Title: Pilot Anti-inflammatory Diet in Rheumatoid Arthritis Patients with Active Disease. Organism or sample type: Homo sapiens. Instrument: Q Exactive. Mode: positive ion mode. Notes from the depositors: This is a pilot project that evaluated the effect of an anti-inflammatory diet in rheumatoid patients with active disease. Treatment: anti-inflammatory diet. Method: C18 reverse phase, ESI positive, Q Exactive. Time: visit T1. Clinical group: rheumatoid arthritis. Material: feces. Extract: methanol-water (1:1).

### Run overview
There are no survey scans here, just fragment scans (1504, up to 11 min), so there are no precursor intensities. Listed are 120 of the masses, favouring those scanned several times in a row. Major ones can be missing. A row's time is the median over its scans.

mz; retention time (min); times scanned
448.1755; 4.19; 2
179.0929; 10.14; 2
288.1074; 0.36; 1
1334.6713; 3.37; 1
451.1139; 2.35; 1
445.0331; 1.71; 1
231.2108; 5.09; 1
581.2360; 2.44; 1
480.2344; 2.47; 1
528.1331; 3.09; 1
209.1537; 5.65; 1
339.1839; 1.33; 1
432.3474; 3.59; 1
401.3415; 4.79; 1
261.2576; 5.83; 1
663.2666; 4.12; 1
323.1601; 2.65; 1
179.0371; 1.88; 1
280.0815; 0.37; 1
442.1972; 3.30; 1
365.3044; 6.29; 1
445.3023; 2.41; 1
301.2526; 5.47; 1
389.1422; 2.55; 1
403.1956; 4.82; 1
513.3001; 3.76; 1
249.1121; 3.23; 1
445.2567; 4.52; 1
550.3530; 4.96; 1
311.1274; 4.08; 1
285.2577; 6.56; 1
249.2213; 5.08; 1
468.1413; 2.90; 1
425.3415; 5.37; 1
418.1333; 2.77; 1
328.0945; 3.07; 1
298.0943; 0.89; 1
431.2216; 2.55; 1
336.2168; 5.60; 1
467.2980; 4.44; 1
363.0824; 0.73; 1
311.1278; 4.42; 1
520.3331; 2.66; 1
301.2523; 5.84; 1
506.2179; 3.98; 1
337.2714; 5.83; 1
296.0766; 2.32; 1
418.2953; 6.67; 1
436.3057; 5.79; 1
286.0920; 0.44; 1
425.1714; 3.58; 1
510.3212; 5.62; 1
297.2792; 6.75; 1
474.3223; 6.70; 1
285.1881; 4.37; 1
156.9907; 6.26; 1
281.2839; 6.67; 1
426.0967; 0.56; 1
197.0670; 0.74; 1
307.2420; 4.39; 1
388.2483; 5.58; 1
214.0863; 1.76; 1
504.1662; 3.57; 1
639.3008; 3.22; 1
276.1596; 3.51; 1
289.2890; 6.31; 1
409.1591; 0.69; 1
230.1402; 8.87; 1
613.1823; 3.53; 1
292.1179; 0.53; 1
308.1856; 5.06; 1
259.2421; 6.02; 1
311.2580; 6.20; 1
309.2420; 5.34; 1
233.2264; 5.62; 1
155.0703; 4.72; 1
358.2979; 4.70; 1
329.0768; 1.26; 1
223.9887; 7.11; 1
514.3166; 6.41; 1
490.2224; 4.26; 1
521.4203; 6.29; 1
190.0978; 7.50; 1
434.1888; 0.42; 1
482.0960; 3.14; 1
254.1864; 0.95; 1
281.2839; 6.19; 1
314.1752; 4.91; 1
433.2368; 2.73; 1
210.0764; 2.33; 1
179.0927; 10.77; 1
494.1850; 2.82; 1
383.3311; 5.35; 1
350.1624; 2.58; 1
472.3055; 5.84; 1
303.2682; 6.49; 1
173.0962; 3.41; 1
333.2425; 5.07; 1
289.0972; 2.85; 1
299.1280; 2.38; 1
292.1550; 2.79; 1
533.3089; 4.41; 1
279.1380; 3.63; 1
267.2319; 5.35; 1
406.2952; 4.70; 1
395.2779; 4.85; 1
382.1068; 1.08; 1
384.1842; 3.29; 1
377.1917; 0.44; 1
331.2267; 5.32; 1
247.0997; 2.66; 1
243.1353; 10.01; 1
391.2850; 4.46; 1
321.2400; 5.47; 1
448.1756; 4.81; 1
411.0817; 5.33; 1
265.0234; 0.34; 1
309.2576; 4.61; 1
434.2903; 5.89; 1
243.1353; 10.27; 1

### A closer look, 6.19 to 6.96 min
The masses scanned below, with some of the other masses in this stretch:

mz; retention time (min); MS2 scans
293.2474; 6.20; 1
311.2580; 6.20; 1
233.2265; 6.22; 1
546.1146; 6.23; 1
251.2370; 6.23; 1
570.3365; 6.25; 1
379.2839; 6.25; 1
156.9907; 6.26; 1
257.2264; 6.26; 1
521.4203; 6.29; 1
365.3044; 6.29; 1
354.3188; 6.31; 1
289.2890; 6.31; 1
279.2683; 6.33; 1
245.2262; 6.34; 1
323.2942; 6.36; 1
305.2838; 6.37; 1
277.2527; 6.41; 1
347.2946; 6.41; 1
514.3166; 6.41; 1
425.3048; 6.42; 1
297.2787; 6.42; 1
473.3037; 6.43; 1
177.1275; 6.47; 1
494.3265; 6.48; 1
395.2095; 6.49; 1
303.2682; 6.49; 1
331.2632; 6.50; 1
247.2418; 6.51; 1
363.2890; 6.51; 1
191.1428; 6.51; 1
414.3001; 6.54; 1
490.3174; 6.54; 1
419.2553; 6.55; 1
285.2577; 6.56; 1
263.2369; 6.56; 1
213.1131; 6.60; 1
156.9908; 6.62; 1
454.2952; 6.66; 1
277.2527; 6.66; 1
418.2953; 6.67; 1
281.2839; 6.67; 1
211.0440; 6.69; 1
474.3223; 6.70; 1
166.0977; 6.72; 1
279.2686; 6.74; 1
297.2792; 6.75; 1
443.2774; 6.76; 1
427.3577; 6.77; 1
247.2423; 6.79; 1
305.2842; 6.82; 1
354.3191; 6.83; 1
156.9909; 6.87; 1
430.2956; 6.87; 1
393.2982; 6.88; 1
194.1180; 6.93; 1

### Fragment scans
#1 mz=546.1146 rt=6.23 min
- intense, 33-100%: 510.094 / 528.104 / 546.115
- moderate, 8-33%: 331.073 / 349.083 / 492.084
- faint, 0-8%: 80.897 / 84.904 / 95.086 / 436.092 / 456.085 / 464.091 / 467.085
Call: Mass differences fit H2O to 528.104, 2 H2O to 510.094, 3 H2O to 492.084. Ion formula probably C27H20N3O10+. Confidence 0.60.

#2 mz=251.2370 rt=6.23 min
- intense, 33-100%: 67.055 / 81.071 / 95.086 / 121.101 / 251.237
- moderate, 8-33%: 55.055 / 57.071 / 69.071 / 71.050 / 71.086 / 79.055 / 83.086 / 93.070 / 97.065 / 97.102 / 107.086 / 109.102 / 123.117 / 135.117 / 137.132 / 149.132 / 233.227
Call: Fragment formulas: 121.101 C9H13+, 95.086 C7H11+, 81.071 C6H9+, 67.055 C5H7+. Composition C17H31O+; not identified further. Confidence 1.00.

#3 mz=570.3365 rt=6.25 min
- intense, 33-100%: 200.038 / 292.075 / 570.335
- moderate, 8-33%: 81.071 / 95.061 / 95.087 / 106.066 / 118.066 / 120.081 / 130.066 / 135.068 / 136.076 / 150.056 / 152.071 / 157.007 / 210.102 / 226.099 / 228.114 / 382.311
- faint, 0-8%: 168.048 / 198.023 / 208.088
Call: By mass alone: 136.076 C8H10NO+, 120.081 C8H10N+, 118.066 C8H8N+, 106.066 C7H8N+, 95.061 C5H7N2+.

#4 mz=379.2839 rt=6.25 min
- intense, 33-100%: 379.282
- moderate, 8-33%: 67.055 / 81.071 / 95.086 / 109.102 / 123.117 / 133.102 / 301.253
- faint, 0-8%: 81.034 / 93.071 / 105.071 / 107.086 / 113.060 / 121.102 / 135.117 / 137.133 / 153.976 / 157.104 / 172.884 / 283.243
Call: By mass alone: 133.102 C10H13+, 123.117 C9H15+, 113.060 C6H9O2+, 95.086 C7H11+, 81.071 C6H9+. Candidate ion formulas, none certain: C23H39O4+, score 0.72.

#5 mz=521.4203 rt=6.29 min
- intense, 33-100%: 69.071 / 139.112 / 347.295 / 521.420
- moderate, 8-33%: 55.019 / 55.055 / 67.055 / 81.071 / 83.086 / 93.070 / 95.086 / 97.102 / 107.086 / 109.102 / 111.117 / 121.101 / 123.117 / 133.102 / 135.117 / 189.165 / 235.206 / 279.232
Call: Fragments: 347.295 C23H39O2+, 139.112 C9H15O+, 95.086 C7H11+, 69.071 C5H9+. Ion C32H57O5+, likely [M+H]+ of C32H56O5; structure open. Confidence 0.71.

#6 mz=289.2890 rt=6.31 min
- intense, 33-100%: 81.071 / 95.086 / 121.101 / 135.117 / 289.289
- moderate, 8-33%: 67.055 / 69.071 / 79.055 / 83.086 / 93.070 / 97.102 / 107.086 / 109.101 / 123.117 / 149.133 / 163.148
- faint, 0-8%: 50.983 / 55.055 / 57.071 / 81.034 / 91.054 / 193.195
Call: Composition C21H37+; not identified further. Confidence 1.00.
Structure candidates for C21H38O [M+H-H2O]+, most likely first: 0.07 2-ethyl-3-[(2Z,5Z)-heptadeca-2,5-dienyl]oxirane, CCCCCCCCCCCC=CCC=CCC1OC1CC; 0.06 CCC=CCC=CCC=CC(O)CCCCCCCCCC (in silico); 0.04 14-methylicos-3-en-1-yn-5-ol, C#CC=CC(O)CCCCCCCCC(C)CCCCCC; 0.03 19-methylicos-3-en-1-yn-5-ol, C#CC=CC(O)CCCCCCCCCCCCCC(C)C; 0.80 something else

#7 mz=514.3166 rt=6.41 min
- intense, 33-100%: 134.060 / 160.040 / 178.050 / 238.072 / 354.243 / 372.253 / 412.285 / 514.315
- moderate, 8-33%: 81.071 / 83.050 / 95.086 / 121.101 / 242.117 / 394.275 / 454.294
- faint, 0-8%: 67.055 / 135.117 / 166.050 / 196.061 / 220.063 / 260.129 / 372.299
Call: Fragments: 372.253 C23H34NO3+, 178.050 C9H8NO3+, 134.060 C8H8NO+. Composition C30H44NO6+; not identified further. Confidence 0.98.

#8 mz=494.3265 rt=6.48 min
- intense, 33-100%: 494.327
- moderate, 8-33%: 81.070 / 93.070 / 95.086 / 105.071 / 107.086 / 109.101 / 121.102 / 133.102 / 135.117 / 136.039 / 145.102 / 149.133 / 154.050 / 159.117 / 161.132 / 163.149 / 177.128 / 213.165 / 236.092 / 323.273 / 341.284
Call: Ion formula probably C31H44NO4+. Confidence 0.53.

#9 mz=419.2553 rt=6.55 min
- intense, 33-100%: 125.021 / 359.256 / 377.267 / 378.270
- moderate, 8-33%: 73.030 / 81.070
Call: Composition C26H36NaO3+; not identified further. Another ion of the same compound would help confirm this.

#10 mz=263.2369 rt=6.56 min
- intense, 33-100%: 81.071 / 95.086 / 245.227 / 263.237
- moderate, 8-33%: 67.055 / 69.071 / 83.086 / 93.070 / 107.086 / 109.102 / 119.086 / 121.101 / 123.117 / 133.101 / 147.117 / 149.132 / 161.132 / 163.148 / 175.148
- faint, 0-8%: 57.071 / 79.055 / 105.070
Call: Mass differences fit H2O to 245.227. Composition C18H31O+; not identified further. Confidence 1.00. Class: Fatty Acyls.

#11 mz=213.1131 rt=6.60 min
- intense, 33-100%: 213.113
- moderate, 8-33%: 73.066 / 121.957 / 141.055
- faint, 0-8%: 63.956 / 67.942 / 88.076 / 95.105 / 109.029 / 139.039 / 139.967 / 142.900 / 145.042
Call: Ion formula probably C11H17O4+. Confidence 0.70.

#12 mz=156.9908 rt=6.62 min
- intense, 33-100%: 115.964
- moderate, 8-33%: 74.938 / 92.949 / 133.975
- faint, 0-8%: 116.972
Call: Reads as inorganic or metal-containing ion. Confidence 0.80.

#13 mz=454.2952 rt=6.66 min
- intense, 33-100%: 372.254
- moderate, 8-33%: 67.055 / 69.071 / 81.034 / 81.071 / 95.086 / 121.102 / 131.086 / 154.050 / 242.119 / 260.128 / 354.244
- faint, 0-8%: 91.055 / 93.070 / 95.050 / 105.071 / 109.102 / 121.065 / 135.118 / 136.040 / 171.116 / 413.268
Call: Assigned product ions: 372.254 C23H34NO3+, 354.244 C23H32NO2+, 95.086 C7H11+, 81.034 C5H5O+. Ion formula probably C28H40NO4+. Confidence 0.87.

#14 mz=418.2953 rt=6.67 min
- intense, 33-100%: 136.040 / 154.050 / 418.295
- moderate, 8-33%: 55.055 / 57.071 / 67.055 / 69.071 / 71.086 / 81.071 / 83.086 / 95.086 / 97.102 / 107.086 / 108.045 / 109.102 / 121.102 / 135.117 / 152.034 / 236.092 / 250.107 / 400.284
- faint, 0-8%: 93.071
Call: Fragment formulas: 154.050 C7H8NO3+, 136.040 C7H6NO2+, 83.086 C6H11+, 69.071 C5H9+. Tentatively the lipid FA 18:1 amide of 5-aminosalicylic acid (C25H39NO4, [M+H]+). Confidence 0.52.

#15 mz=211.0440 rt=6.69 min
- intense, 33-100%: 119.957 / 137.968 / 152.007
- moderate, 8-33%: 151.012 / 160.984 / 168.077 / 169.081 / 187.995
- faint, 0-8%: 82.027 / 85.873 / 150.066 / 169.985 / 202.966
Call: Unknown.

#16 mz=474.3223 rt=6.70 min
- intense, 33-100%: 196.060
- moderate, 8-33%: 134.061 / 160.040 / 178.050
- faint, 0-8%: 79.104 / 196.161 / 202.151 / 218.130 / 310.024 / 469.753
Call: Candidate ion formulas, none certain: C28H44NO5+, score 0.48.

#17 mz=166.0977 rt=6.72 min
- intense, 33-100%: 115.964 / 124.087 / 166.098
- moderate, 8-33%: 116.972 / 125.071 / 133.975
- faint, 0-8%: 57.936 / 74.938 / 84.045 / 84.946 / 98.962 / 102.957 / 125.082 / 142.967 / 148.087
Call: Mass differences fit C2H2O to 124.087. Composition C8H12N3O+; not identified further. A better scan would help confirm this.

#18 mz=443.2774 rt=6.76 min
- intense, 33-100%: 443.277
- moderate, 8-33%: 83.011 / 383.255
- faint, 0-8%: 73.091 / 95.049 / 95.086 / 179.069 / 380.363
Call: Assigned product ions: 179.069 C8H12NaO3+, 95.086 C7H11+, 95.049 C6H7O+, 83.011 C2H4NaO2+. Ion formula probably C25H40NaO5+.

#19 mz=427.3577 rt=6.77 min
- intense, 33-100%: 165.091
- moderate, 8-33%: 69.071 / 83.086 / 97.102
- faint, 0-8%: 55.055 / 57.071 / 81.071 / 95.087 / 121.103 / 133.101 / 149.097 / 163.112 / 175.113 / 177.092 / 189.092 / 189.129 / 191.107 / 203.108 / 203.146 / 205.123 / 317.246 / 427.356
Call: Assigned product ions: 205.123 C13H17O2+, 191.107 C12H15O2+, 165.091 C10H13O2+, 97.102 C7H13+, 83.086 C6H11+, 69.071 C5H9+. Ion C29H47O2+, likely [M+H]+ of C29H46O2; structure open. Confidence 0.84. Class: Prenol lipids.
Structure candidates for C29H46O2 [M+H]+, most likely first: 0.49 CC(C)=CCCC(C)=CCCC(C)CCCC1(C)CCc2c(C)c(O)c(C)c(C)c2O1; 0.51 something else

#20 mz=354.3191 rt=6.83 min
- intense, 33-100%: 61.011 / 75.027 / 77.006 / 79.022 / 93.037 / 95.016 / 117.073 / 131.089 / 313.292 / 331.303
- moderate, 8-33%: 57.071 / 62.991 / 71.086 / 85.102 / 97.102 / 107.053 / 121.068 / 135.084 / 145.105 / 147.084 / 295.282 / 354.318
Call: By mass alone: 97.102 C7H13+, 85.102 C6H13+.

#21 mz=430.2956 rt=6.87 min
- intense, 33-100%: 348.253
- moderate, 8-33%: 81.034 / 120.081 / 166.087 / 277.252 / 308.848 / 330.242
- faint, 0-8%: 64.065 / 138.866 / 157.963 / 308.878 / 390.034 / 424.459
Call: Ion formula probably C26H40NO4+. Confidence 0.74.

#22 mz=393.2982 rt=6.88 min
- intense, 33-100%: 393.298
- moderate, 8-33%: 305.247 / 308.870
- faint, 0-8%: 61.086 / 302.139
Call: Ion formula probably C22H42NaO4+. A better scan would help confirm this.

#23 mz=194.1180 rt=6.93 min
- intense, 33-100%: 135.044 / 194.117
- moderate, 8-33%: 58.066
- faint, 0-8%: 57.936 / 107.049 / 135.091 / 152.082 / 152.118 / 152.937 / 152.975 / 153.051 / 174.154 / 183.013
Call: Mass differences fit C3H9N to 135.044. Ion C11H16NO2+, likely [M+H]+ of C11H15NO2; structure open. A better scan would help confirm this. Confidence 0.81.
Structure candidates for C11H15NO2 [M+H]+, most likely first: 0.09 1,3-Benzodioxolylbutanamine, CCC(N)Cc1ccc2c(c1)OCO2; 0.03 3-[[ethyl(methyl)amino]methyl]benzoic acid, CCN(C)Cc1cccc(C(=O)O)c1; 0.88 something else

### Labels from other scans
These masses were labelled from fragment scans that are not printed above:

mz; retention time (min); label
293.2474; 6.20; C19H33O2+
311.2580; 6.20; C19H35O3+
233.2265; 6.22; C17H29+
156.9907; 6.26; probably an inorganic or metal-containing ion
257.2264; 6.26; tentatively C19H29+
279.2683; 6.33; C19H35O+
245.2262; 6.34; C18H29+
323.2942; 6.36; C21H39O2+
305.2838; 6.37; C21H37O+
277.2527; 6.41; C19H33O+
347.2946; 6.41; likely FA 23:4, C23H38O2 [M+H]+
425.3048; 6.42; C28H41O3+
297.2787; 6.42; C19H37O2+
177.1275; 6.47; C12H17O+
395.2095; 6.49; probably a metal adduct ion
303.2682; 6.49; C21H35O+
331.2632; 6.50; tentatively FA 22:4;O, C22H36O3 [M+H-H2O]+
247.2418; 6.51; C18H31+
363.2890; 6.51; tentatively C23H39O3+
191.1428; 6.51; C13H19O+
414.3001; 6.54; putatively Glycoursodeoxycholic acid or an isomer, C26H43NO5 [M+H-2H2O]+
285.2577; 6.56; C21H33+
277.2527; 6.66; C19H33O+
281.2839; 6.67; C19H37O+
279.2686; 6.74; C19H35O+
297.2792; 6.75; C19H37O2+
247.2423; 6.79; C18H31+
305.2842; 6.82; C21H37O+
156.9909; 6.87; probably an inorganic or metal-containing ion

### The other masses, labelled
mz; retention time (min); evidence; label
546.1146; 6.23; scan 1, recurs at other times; tentatively C27H20N3O10+ (perhaps background, or a peak's tail)
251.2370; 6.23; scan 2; C17H31O+
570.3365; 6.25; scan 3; unlabelled
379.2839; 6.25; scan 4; unlabelled
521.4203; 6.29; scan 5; probably C32H56O5 [M+H]+
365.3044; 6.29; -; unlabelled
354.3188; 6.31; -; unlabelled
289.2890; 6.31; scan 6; C21H37+
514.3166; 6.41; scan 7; C30H44NO6+
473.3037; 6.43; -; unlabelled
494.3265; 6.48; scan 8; tentatively C31H44NO4+
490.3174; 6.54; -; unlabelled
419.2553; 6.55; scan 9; probably C26H36NaO3+
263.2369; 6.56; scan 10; C18H31O+
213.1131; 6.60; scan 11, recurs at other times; tentatively C11H17O4+ (perhaps background, or a peak's tail)
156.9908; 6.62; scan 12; probably an inorganic or metal-containing ion
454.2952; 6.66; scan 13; tentatively C28H40NO4+
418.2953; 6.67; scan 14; tentatively FA 18:1 amide of 5-aminosalicylic acid, C25H39NO4 [M+H]+
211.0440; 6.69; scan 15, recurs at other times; unlabelled (perhaps background, or a peak's tail)
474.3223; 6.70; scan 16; unlabelled
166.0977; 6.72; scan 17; probably C8H12N3O+
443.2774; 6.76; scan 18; tentatively C25H40NaO5+
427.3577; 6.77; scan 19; probably C29H46O2 [M+H]+
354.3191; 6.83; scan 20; unlabelled
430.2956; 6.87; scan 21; tentatively C26H40NO4+
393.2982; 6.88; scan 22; tentatively C22H42NaO4+
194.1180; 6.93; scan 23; probably C11H15NO2 [M+H]+